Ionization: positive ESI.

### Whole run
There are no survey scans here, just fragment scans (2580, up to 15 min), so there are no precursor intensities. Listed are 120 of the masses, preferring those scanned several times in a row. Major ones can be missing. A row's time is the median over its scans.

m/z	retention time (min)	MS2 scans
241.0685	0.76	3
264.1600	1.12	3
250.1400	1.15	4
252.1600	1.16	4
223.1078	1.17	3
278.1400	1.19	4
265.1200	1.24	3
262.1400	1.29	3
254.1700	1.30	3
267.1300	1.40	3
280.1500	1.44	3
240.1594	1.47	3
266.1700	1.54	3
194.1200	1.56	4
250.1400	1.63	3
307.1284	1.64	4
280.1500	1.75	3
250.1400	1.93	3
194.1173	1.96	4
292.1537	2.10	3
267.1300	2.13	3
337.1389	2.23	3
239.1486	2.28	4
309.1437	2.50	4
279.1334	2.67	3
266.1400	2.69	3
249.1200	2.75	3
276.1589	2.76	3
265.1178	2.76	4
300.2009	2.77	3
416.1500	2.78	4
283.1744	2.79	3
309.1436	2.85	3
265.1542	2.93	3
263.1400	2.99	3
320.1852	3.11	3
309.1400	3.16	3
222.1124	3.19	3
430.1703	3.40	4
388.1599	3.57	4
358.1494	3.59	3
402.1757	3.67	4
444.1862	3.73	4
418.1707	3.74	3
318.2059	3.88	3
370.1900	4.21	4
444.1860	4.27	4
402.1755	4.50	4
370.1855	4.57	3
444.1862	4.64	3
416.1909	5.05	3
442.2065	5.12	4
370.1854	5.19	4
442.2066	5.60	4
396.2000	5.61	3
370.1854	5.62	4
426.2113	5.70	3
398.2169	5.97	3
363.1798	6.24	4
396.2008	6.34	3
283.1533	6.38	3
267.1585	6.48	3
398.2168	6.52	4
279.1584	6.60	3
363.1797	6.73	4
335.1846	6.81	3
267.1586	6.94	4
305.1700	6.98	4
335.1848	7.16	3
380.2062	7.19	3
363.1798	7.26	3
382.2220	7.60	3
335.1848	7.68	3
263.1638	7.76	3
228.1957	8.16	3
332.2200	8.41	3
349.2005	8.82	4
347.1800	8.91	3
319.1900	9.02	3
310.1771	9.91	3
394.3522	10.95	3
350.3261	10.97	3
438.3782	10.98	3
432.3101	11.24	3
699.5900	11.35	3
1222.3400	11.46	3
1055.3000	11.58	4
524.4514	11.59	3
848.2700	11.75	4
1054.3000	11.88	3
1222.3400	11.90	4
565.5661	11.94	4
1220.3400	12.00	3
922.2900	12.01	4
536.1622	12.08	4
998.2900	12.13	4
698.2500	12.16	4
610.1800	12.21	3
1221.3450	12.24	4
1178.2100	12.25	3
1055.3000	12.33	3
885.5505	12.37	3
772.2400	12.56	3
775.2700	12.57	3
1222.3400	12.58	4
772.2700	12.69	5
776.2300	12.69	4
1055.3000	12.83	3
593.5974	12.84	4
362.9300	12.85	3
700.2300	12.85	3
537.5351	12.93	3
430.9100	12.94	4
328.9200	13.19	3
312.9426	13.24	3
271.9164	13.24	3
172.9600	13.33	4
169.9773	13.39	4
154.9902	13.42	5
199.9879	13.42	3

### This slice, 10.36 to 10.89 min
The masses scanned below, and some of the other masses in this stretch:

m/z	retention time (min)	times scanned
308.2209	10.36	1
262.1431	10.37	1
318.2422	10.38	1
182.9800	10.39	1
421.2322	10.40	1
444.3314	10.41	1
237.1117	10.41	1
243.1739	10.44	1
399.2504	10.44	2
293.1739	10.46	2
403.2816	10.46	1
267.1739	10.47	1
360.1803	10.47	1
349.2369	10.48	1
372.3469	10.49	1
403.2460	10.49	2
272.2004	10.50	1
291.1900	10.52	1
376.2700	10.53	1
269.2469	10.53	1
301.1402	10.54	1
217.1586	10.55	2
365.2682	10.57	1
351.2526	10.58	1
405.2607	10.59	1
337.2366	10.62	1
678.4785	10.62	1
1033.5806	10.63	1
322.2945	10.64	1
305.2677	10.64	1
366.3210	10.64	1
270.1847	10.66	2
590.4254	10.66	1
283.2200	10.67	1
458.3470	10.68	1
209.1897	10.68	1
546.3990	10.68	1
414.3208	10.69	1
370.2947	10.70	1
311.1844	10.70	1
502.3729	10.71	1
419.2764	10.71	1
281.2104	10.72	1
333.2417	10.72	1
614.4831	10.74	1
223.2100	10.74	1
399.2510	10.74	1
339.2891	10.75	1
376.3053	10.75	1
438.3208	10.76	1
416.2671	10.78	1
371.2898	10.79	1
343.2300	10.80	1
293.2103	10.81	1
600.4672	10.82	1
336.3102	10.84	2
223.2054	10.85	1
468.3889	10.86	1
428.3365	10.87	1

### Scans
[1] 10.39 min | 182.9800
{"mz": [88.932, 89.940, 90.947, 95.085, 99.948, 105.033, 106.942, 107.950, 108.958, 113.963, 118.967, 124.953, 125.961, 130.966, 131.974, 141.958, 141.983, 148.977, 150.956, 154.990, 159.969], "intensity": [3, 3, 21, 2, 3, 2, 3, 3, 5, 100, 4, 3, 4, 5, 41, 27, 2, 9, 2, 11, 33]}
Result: Likely inorganic or metal-containing ion. Estimated probability 0.80.

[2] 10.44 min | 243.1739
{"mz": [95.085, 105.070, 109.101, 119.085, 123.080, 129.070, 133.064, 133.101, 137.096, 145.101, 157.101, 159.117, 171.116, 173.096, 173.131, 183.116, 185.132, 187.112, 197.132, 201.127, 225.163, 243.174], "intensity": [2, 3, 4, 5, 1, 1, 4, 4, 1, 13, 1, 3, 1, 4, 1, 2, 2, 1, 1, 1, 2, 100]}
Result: Ion formula C17H23O+; adduct and structure open. Estimated probability 1.00.
Fragment ions: 95.085 C7H11+ | 105.070 C8H9+ | 109.101 C8H13+ | 119.085 C9H11+ | 123.080 C8H11O+ | 129.070 C10H9+ | 133.064 C9H9O+ | 133.101 C10H13+ | 137.096 C9H13O+ | 145.101 C11H13+ loss of C6H10O | 157.101 C12H13+ loss of C5H10O | 159.117 C12H15+ loss of C5H8O | 171.116 C13H15+ loss of C4H8O | 173.096 C12H13O+ loss of C5H10 | 173.131 C13H17+ loss of C4H6O | 183.116 C14H15+ loss of C3H8O | 185.132 C14H17+ loss of C3H6O | 187.112 C13H15O+ loss of C4H8 | 197.132 C15H17+ loss of C2H6O | 201.127 C14H17O+ loss of C3H6 | 225.163 C17H21+ loss of H2O | 243.174 C17H23O+ (precursor)

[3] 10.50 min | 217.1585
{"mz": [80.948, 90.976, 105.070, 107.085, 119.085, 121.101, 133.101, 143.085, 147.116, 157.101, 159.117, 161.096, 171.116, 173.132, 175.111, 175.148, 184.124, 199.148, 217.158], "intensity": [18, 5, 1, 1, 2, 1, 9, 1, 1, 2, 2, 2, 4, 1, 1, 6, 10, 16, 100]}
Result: Ion formula C15H21O+; adduct and structure open. Estimated probability 1.00.
Fragment ions: 105.070 C8H9+ | 107.085 C8H11+ | 119.085 C9H11+ loss of C6H10O | 121.101 C9H13+ loss of C6H8O | 133.101 C10H13+ loss of C5H8O | 143.085 C11H11+ loss of C4H10O | 147.116 C11H15+ loss of C4H6O | 157.101 C12H13+ loss of C3H8O | 159.117 C12H15+ loss of C3H6O | 161.096 C11H13O+ loss of C4H8 | 171.116 C13H15+ loss of C2H6O | 173.132 C13H17+ loss of C2H4O | 175.111 C12H15O+ loss of C3H6 | 175.148 C13H19+ loss of C2H2O | 184.124 C14H16+• | 199.148 C15H19+ loss of H2O | 217.158 C15H21O+ (precursor)

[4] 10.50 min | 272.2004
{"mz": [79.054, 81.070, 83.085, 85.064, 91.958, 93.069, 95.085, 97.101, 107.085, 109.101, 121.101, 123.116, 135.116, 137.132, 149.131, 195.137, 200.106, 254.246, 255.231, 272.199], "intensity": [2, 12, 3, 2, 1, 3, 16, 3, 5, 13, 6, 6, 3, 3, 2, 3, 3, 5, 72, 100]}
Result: Ion formula C18H26NO+; adduct and structure open.

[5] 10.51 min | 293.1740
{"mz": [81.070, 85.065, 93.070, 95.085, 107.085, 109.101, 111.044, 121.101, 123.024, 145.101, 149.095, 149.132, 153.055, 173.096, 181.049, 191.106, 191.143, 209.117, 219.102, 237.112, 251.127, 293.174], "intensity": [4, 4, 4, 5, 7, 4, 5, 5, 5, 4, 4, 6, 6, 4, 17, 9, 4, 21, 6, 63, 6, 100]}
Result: C17H25O4+; most likely C17H24O4 as [M+H]+. No structure assigned. Estimated probability 0.75.
Fragment ions: 81.070 C6H9+ | 85.065 C5H9O+ | 93.070 C7H9+ | 95.085 C7H11+ | 107.085 C8H11+ | 109.101 C8H13+ | 111.044 C6H7O2+ | 121.101 C9H13+ | 145.101 C11H13+ | 149.095 C10H13O+ | 149.132 C11H17+ | 153.055 C8H9O3+ | 173.096 C12H13O+ | 181.049 C9H9O4+ | 191.106 C12H15O2+ | 191.143 C13H19O+ | 209.117 C12H17O3+ loss of C5H8O | 219.102 C13H15O3+ loss of C4H10O | 237.112 C13H17O4+ loss of C4H8 | 251.127 C14H19O4+ loss of C3H6 | 293.174 C17H25O4+ (precursor)

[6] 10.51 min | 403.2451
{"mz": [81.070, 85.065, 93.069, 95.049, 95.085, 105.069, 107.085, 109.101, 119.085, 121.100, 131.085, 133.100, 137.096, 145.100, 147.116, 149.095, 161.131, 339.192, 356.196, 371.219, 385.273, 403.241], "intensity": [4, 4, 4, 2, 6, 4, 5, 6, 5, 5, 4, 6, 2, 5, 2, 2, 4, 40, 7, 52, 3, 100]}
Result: Losses from the precursor: CH4O to 371.219. By mass alone: 161.131 C12H17+, 145.100 C11H13+, 133.100 C10H13+, 131.085 C10H11+, 119.085 C9H11+, 109.101 C8H13+, 107.085 C8H11+, 105.069 C8H9+, 95.085 C7H11+, 93.069 C7H9+, 85.065 C5H9O+, 81.070 C6H9+. Ranked ion formulas (unconfirmed): C22H36NaO5+, score 0.12. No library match.

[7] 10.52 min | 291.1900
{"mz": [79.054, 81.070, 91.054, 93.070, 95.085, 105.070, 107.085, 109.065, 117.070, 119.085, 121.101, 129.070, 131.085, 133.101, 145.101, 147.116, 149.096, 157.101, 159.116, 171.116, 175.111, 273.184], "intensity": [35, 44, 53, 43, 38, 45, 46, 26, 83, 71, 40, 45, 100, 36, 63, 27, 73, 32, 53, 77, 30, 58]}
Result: By mass alone: 171.116 C13H15+, 159.116 C12H15+, 157.101 C12H13+, 147.116 C11H15+, 145.101 C11H13+, 133.101 C10H13+, 131.085 C10H11+, 129.070 C10H9+, 121.101 C9H13+, 119.085 C9H11+, 117.070 C9H9+, 107.085 C8H11+, 105.070 C8H9+, 95.085 C7H11+, 93.070 C7H9+, 91.054 C7H7+, 81.070 C6H9+, 79.054 C6H7+. Possible markers: 91.054 (benzyl or tropylium). Ranked ion formulas (unconfirmed): C13H27N2O5+, score 0.11. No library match.

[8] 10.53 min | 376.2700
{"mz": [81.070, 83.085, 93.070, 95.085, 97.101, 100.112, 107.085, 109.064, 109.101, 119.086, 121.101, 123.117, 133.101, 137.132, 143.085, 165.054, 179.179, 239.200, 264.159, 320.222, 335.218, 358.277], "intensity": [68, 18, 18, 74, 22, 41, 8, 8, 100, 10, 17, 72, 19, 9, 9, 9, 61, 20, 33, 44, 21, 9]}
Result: Ion formula C19H38NO6+; adduct and structure open. Estimated probability 0.97.
Fragment ions: 81.070 C6H9+ | 83.085 C6H11+ | 93.070 C7H9+ | 95.085 C7H11+ | 97.101 C7H13+ | 107.085 C8H11+ | 109.064 C7H9O+ | 109.101 C8H13+ | 119.086 C9H11+ | 121.101 C9H13+ | 123.117 C9H15+ | 133.101 C10H13+ | 137.132 C10H17+ | 143.085 C11H11+ | 165.054 C9H9O3+ | 179.179 C13H23+ | 239.200 C15H27O2+

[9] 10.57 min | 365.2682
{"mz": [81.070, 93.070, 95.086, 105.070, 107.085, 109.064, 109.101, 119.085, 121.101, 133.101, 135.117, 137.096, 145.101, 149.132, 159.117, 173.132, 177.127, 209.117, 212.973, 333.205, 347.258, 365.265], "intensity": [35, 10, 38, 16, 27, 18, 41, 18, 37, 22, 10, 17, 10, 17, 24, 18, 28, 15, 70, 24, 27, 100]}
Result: Losses from the precursor: H2O to 347.258. By mass alone: 173.132 C13H17+, 159.117 C12H15+, 149.132 C11H17+, 145.101 C11H13+, 135.117 C10H15+, 133.101 C10H13+, 121.101 C9H13+, 119.085 C9H11+, 109.101 C8H13+, 109.064 C7H9O+, 107.085 C8H11+, 105.070 C8H9+, 95.086 C7H11+, 93.070 C7H9+, 81.070 C6H9+. No formula scored well. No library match.

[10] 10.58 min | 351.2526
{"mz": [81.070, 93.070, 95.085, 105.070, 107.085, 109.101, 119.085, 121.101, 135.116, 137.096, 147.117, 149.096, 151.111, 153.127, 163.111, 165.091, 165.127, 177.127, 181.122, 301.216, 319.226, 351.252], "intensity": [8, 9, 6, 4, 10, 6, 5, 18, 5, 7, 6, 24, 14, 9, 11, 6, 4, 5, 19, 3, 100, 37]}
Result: C21H35O4+; most likely C21H34O4 as [M+H]+. No structure assigned. Estimated probability 0.75.
Fragment ions: 81.070 C6H9+ | 93.070 C7H9+ | 95.085 C7H11+ | 105.070 C8H9+ | 107.085 C8H11+ | 109.101 C8H13+ | 119.085 C9H11+ | 121.101 C9H13+ | 135.116 C10H15+ | 137.096 C9H13O+ | 147.117 C11H15+ | 149.096 C10H13O+ | 151.111 C10H15O+ | 153.127 C10H17O+ | 163.111 C11H15O+ | 165.091 C10H13O2+ | 177.127 C12H17O+ | 181.122 C11H17O2+ | 319.226 C20H31O3+ loss of CH4O | 351.252 C21H35O4+ (precursor)

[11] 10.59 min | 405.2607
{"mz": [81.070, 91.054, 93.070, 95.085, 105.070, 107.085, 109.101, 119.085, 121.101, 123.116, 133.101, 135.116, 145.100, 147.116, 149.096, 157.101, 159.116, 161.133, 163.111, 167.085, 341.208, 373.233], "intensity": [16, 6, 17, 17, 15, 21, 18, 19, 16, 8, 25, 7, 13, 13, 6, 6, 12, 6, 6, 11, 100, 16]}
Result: Losses from the precursor: CH4O to 373.233. By mass alone: 163.111 C11H15O+, 161.133 C12H17+, 159.116 C12H15+, 157.101 C12H13+, 149.096 C10H13O+, 147.116 C11H15+, 145.100 C11H13+, 135.116 C10H15+, 133.101 C10H13+, 123.116 C9H15+, 121.101 C9H13+, 119.085 C9H11+, 109.101 C8H13+, 107.085 C8H11+, 105.070 C8H9+, 95.085 C7H11+, 93.070 C7H9+, 91.054 C7H7+, 81.070 C6H9+. Ranked ion formulas (unconfirmed): C22H38NaO5+, score 0.10. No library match.

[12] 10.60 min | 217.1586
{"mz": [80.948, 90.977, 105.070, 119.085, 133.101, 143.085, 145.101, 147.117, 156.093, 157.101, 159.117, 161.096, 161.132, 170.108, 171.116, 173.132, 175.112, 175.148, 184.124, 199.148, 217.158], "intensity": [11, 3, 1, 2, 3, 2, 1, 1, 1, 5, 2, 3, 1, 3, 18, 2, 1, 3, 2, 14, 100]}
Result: Ion formula C15H21O+; adduct and structure open. Estimated probability 1.00.
Fragment ions: 119.085 C9H11+ loss of C6H10O | 133.101 C10H13+ loss of C5H8O | 143.085 C11H11+ loss of C4H10O | 157.101 C12H13+ loss of C3H8O | 159.117 C12H15+ loss of C3H6O | 161.096 C11H13O+ loss of C4H8 | 170.108 C13H14+• | 171.116 C13H15+ loss of C2H6O | 173.132 C13H17+ loss of C2H4O | 175.112 C12H15O+ loss of C3H6 | 175.148 C13H19+ loss of C2H2O | 184.124 C14H16+• | 199.148 C15H19+ loss of H2O | 217.158 C15H21O+ (precursor)

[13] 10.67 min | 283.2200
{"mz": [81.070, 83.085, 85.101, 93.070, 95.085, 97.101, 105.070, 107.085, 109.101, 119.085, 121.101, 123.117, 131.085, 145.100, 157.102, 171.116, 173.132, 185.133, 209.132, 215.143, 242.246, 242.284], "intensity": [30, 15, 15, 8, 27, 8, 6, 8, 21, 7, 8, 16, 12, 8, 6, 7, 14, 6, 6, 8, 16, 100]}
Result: By mass alone: 123.117 C9H15+, 121.101 C9H13+, 109.101 C8H13+, 107.085 C8H11+, 97.101 C7H13+, 95.085 C7H11+, 93.070 C7H9+, 85.101 C6H13+, 83.085 C6H11+, 81.070 C6H9+. No formula scored well. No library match.

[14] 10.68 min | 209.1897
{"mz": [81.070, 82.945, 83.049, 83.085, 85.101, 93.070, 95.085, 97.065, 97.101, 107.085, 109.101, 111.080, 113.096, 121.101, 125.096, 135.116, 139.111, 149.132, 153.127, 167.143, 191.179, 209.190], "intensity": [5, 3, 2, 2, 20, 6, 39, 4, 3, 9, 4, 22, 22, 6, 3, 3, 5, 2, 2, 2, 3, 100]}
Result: Ion formula C14H25O+; adduct and structure open. Estimated probability 1.00.
Fragment ions: 81.070 C6H9+ | 83.049 C5H7O+ | 83.085 C6H11+ | 85.101 C6H13+ | 93.070 C7H9+ | 95.085 C7H11+ | 97.065 C6H9O+ | 97.101 C7H13+ | 107.085 C8H11+ | 109.101 C8H13+ | 111.080 C7H11O+ loss of C7H14 | 113.096 C7H13O+ loss of C7H12 | 121.101 C9H13+ loss of C5H12O | 125.096 C8H13O+ loss of C6H12 | 135.116 C10H15+ loss of C4H10O | 139.111 C9H15O+ loss of C5H10 | 149.132 C11H17+ loss of C3H8O | 153.127 C10H17O+ loss of C4H8 | 167.143 C11H19O+ loss of C3H6 | 191.179 C14H23+ loss of H2O | 209.190 C14H25O+ (precursor)

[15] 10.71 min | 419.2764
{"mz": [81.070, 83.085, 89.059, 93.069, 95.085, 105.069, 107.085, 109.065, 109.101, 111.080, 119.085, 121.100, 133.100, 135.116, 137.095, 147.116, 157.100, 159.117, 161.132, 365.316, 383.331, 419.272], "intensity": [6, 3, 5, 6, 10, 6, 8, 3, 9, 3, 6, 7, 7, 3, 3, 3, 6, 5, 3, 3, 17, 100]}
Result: By mass alone: 161.132 C12H17+, 159.117 C12H15+, 147.116 C11H15+, 135.116 C10H15+, 133.100 C10H13+, 121.100 C9H13+, 119.085 C9H11+, 109.101 C8H13+, 109.065 C7H9O+, 107.085 C8H11+, 105.069 C8H9+, 95.085 C7H11+, 93.069 C7H9+, 89.059 C4H9O2+, 83.085 C6H11+, 81.070 C6H9+. Possible markers: 89.059 (polyethylene glycol unit). No formula scored well. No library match.

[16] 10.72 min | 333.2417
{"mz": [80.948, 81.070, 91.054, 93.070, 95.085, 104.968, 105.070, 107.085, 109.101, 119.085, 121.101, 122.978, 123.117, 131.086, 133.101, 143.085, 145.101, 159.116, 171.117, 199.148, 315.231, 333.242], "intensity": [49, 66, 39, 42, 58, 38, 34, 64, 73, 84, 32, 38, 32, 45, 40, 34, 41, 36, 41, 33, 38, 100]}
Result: Ion formula C21H33O3+; adduct and structure open. Estimated probability 1.00.
Fragment ions: 81.070 C6H9+ | 91.054 C7H7+ | 93.070 C7H9+ | 95.085 C7H11+ | 105.070 C8H9+ | 107.085 C8H11+ | 109.101 C8H13+ | 119.085 C9H11+ | 121.101 C9H13+ | 123.117 C9H15+ | 131.086 C10H11+ | 133.101 C10H13+ | 143.085 C11H11+ | 145.101 C11H13+ | 159.116 C12H15+ | 171.117 C13H15+ | 199.148 C15H19+ | 315.231 C21H31O2+ loss of H2O | 333.242 C21H33O3+ (precursor)

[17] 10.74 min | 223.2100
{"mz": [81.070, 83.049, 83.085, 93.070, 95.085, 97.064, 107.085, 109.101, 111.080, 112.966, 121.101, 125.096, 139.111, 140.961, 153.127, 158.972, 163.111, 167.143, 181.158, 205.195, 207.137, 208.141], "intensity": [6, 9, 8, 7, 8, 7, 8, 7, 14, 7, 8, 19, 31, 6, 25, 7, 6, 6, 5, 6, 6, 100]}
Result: No formula scored well. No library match.

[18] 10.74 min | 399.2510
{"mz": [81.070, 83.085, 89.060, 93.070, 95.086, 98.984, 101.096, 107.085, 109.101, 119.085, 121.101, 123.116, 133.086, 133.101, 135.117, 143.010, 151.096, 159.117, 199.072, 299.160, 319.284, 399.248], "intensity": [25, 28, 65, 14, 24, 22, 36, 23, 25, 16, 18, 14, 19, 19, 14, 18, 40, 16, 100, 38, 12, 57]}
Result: [M+H]+ of C18H39O7P; best candidate, uncertain: Tri(butoxyethyl)phosphate, CCCCOCCOP(=O)(OCCOCCCC)OCCOCCCC. Estimated probability 0.62.
Fragment ions: 81.070 C6H9+ | 83.085 C6H11+ | 89.060 C4H9O2+ | 93.070 C7H9+ | 95.086 C7H11+ | 98.984 H4O4P+ | 101.096 C6H13O+ | 107.085 C8H11+ | 109.101 C8H13+ | 119.085 C9H11+ | 121.101 C9H13+ | 123.116 C9H15+ | 133.086 C6H13O3+ | 133.101 C10H13+ | 135.117 C10H15+ | 143.010 C2H8O5P+ | 151.096 C6H15O4+ | 159.117 C12H15+ | 199.072 C6H16O5P+ | 299.160 C12H28O6P+ | 319.284 C18H39O4+ loss of HPO3 | 399.248 C18H40O7P+ (precursor)
Chance of each structure for C18H39O7P [M+H]+: 0.62 Tri(butoxyethyl)phosphate, CCCCOCCOP(=O)(OCCOCCCC)OCCOCCCC | 0.38 none of these

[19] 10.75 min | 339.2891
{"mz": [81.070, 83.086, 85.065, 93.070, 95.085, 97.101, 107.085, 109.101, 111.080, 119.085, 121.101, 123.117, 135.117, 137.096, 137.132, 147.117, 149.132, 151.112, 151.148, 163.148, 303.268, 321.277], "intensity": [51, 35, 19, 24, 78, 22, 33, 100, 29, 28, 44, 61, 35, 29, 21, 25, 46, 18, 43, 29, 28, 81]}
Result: Ion formula C21H39O3+; adduct and structure open. Estimated probability 0.99.
Fragment ions: 81.070 C6H9+ | 83.086 C6H11+ | 85.065 C5H9O+ | 93.070 C7H9+ | 95.085 C7H11+ | 97.101 C7H13+ | 107.085 C8H11+ | 109.101 C8H13+ | 111.080 C7H11O+ | 119.085 C9H11+ | 121.101 C9H13+ | 123.117 C9H15+ | 135.117 C10H15+ | 137.096 C9H13O+ | 137.132 C10H17+ | 147.117 C11H15+ | 149.132 C11H17+ | 151.112 C10H15O+ | 151.148 C11H19+ | 163.148 C12H19+ | 303.268 C21H35O+ loss of 2 H2O | 321.277 C21H37O2+ loss of H2O

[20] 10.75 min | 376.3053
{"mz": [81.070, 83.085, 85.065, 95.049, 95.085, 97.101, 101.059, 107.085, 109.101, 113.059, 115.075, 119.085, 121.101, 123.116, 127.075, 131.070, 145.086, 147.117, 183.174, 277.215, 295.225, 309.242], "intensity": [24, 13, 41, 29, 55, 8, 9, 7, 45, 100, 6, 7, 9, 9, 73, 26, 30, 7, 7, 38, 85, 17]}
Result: C20H42NO5+; most likely C20H38O5 as [M+NH4]+. No structure assigned. Estimated probability 0.98.
Fragment ions: 81.070 C6H9+ | 83.085 C6H11+ | 85.065 C5H9O+ | 95.049 C6H7O+ | 95.085 C7H11+ | 97.101 C7H13+ | 101.059 C5H9O2+ | 107.085 C8H11+ | 109.101 C8H13+ | 113.059 C6H9O2+ | 115.075 C6H11O2+ | 119.085 C9H11+ | 121.101 C9H13+ | 123.116 C9H15+ | 127.075 C7H11O2+ | 131.070 C6H11O3+ | 145.086 C7H13O3+ | 147.117 C11H15+ | 183.174 C12H23O+ | 277.215 C18H29O2+ | 295.225 C18H31O3+ | 309.242 C19H33O3+

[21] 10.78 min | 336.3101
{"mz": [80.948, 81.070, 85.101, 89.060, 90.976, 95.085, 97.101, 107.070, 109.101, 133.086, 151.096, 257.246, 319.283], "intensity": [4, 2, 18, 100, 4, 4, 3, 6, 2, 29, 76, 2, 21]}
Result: [M+NH4]+ of C18H38O4; probably Triethylene Glycol Monododecyl Ether, CCCCCCCCCCCCOCCOCCOCCO or a near isomer. Estimated probability 0.72.
Fragment ions: 85.101 C6H13+ | 107.070 C4H11O3+ | 151.096 C6H15O4+ | 319.283 C18H39O4+ loss of NH3

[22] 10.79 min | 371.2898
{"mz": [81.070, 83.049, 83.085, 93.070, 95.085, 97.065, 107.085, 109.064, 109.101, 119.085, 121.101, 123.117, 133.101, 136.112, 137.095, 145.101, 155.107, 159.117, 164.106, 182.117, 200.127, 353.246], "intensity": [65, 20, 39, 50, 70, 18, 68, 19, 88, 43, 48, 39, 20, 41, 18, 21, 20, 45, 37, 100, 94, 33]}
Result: C20H39N2O4+; most likely C20H35NO4 as [M+NH4]+. No structure assigned. Estimated probability 0.92. Likely class: Fatty Acyls. This scan alone may not settle the call.
Fragment ions: 81.070 C6H9+ | 83.049 C5H7O+ | 83.085 C6H11+ | 93.070 C7H9+ | 95.085 C7H11+ | 97.065 C6H9O+ | 107.085 C8H11+ | 109.064 C7H9O+ | 109.101 C8H13+ | 119.085 C9H11+ | 121.101 C9H13+ | 123.117 C9H15+ | 133.101 C10H13+ | 136.112 C9H14N+ | 137.095 C9H13O+ | 145.101 C11H13+ | 155.107 C9H15O2+ | 159.117 C12H15+ | 164.106 C10H14NO+ | 182.117 C10H16NO2+ | 200.127 C10H18NO3+

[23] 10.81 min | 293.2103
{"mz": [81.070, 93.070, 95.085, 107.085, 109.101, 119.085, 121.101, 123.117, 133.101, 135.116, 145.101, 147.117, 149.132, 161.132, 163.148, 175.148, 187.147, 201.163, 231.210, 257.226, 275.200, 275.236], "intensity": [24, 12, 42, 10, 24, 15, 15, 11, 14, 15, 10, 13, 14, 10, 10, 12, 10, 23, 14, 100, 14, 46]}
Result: Ion formula C18H29O3+; adduct and structure open. This scan alone may not settle the call. Estimated probability 0.98.
Fragment ions: 81.070 C6H9+ | 93.070 C7H9+ | 95.085 C7H11+ | 107.085 C8H11+ | 109.101 C8H13+ | 119.085 C9H11+ | 121.101 C9H13+ | 123.117 C9H15+ | 133.101 C10H13+ | 135.116 C10H15+ | 145.101 C11H13+ | 147.117 C11H15+ | 149.132 C11H17+ | 161.132 C12H17+ | 163.148 C12H19+ | 175.148 C13H19+ | 187.147 C14H19+ | 201.163 C15H21+ loss of C3H8O3 | 231.210 C17H27+ loss of CH2O3 | 275.200 C18H27O2+ loss of H2O

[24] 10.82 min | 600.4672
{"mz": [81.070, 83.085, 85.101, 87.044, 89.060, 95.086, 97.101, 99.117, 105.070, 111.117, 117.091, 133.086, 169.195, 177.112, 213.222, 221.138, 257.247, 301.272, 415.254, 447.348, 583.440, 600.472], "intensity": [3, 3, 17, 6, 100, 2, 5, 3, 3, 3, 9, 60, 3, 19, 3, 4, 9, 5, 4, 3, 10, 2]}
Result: C30H66NO10+; most likely C30H62O10 as [M+NH4]+. No structure assigned. Estimated probability 0.97. Likely class: Organooxygen compounds.
Fragment ions: 85.101 C6H13+ | 87.044 C4H7O2+ | 89.060 C4H9O2+ | 97.101 C7H13+ | 117.091 C6H13O2+ | 133.086 C6H13O3+ | 177.112 C8H17O4+ | 257.247 C16H33O2+ | 415.254 C18H39O10+ | 583.440 C30H63O10+ loss of NH3 | 600.472 C30H66NO10+ (precursor)
Chance of each structure for C30H62O10 [M+NH4]+: 0.51 CCCCCCCCCCOCC(C)OCC(C)OCCOCCOCCOCCOCCOCCOCCO | 0.03 Polidocanol, CCCCCCCCCCCCOCCOCCOCCOCCOCCOCCOCCOCCOCCO | 0.46 none of these

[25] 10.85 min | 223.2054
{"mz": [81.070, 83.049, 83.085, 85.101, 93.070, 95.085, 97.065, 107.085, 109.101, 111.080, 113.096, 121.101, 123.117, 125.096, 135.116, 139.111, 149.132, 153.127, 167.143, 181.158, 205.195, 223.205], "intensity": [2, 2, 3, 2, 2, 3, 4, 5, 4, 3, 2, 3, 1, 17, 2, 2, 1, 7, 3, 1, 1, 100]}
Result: C15H27O+; most likely C15H26O as [M+H]+. No structure assigned. Estimated probability 0.99.
Fragment ions: 81.070 C6H9+ | 83.049 C5H7O+ | 83.085 C6H11+ | 85.101 C6H13+ | 93.070 C7H9+ | 95.085 C7H11+ | 97.065 C6H9O+ | 107.085 C8H11+ | 109.101 C8H13+ | 111.080 C7H11O+ | 113.096 C7H13O+ | 121.101 C9H13+ | 123.117 C9H15+ | 125.096 C8H13O+ loss of C7H14 | 135.116 C10H15+ loss of C5H12O | 139.111 C9H15O+ loss of C6H12 | 149.132 C11H17+ loss of C4H10O | 153.127 C10H17O+ loss of C5H10 | 167.143 C11H19O+ loss of C4H8 | 181.158 C12H21O+ loss of C3H6 | 205.195 C15H25+ loss of H2O | 223.205 C15H27O+ (precursor)
Chance of each structure for C15H26O [M+H]+: 0.43 3-heptyl-5,5-dimethylcyclohex-2-en-1-one, CCCCCCCC1=CC(=O)CC(C)(C)C1 | 0.57 none of these

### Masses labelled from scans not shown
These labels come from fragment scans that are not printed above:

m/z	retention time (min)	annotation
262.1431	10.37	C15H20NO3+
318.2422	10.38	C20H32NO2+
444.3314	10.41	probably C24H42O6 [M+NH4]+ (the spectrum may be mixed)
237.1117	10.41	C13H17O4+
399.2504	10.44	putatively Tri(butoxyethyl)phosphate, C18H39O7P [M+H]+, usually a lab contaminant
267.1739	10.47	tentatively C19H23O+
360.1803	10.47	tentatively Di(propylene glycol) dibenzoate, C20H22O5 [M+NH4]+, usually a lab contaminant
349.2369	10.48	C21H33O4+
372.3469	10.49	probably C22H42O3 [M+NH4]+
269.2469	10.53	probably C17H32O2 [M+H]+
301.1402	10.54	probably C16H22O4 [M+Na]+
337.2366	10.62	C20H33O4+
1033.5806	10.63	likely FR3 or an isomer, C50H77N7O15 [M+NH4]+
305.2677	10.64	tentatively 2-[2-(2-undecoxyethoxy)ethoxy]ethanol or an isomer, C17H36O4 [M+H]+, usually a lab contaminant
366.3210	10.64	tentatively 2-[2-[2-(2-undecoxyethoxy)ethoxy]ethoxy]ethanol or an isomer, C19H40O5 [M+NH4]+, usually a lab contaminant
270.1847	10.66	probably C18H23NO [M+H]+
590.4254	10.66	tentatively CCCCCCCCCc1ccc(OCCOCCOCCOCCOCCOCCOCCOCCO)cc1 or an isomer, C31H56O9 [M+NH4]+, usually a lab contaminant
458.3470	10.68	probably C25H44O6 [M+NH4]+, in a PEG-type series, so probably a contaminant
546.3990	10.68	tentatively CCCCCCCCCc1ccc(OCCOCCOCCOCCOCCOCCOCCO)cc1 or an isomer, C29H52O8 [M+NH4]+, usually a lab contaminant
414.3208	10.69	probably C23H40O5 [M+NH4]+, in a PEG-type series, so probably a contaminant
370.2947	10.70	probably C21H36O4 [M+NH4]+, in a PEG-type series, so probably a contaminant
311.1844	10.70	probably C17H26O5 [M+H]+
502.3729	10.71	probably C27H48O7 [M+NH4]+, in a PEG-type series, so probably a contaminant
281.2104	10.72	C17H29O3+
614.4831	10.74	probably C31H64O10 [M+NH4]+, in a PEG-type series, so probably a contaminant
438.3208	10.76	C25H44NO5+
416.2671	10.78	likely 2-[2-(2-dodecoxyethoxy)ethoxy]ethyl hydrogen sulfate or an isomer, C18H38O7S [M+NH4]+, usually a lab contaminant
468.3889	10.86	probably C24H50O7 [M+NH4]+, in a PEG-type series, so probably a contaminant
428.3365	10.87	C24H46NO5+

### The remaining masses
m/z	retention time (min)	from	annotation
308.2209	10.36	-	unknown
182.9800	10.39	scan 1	probably an inorganic or metal-containing ion
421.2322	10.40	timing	probably [M+Na]+ of the molecule that gives 399.2504 (putatively Tri(butoxyethyl)phosphate), usually a lab contaminant
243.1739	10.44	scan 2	C17H23O+
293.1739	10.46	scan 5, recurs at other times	probably C17H24O4 [M+H]+ (perhaps background, or a peak's tail)
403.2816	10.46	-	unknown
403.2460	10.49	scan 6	unknown
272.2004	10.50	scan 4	probably C18H26NO+
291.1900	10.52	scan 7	unknown
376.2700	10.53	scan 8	C19H38NO6+
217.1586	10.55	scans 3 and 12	C15H21O+
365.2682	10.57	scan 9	unknown
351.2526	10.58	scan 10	probably C21H34O4 [M+H]+
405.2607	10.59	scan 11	unknown
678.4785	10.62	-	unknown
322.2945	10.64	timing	probably [M+NH4]+ of the molecule that gives 305.2677 (tentatively 2-[2-(2-undecoxyethoxy)ethoxy]ethanol or an isomer), usually a lab contaminant
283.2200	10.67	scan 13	unknown
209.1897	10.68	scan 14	C14H25O+
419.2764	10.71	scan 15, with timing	probably [M+Na]+ of the molecule that gives 414.3208 (C23H40O5), in a PEG-type series, so probably a contaminant
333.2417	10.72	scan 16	C21H33O3+
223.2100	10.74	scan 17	unknown
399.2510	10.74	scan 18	tentatively Tri(butoxyethyl)phosphate, C18H39O7P [M+H]+, usually a lab contaminant
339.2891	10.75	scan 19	C21H39O3+
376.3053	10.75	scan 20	probably C20H38O5 [M+NH4]+
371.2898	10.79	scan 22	probably C20H35NO4 [M+NH4]+
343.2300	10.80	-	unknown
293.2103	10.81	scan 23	probably C18H29O3+
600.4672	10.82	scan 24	probably C30H62O10 [M+NH4]+, in a PEG-type series, so probably a contaminant
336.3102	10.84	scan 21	likely Triethylene Glycol Monododecyl Ether or an isomer, C18H38O4 [M+NH4]+, usually a lab contaminant
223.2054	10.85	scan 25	probably C15H26O [M+H]+

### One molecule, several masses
- At 10.44 min, 2 masses probably come from one molecule, putatively Tri(butoxyethyl)phosphate (C18H39O7P), usually a lab contaminant: 399.2504 [M+H]+ and 421.2322 [M+Na]+.
- At 10.64 min, 2 masses probably come from one molecule, tentatively 2-[2-(2-undecoxyethoxy)ethoxy]ethanol or an isomer (C17H36O4), usually a lab contaminant: 305.2677 [M+H]+ and 322.2945 [M+NH4]+.
- At 10.69 min, 2 masses probably come from one molecule, C23H40O5, in a PEG-type series, so probably a contaminant: 414.3208 [M+NH4]+ and 419.2764 [M+Na]+.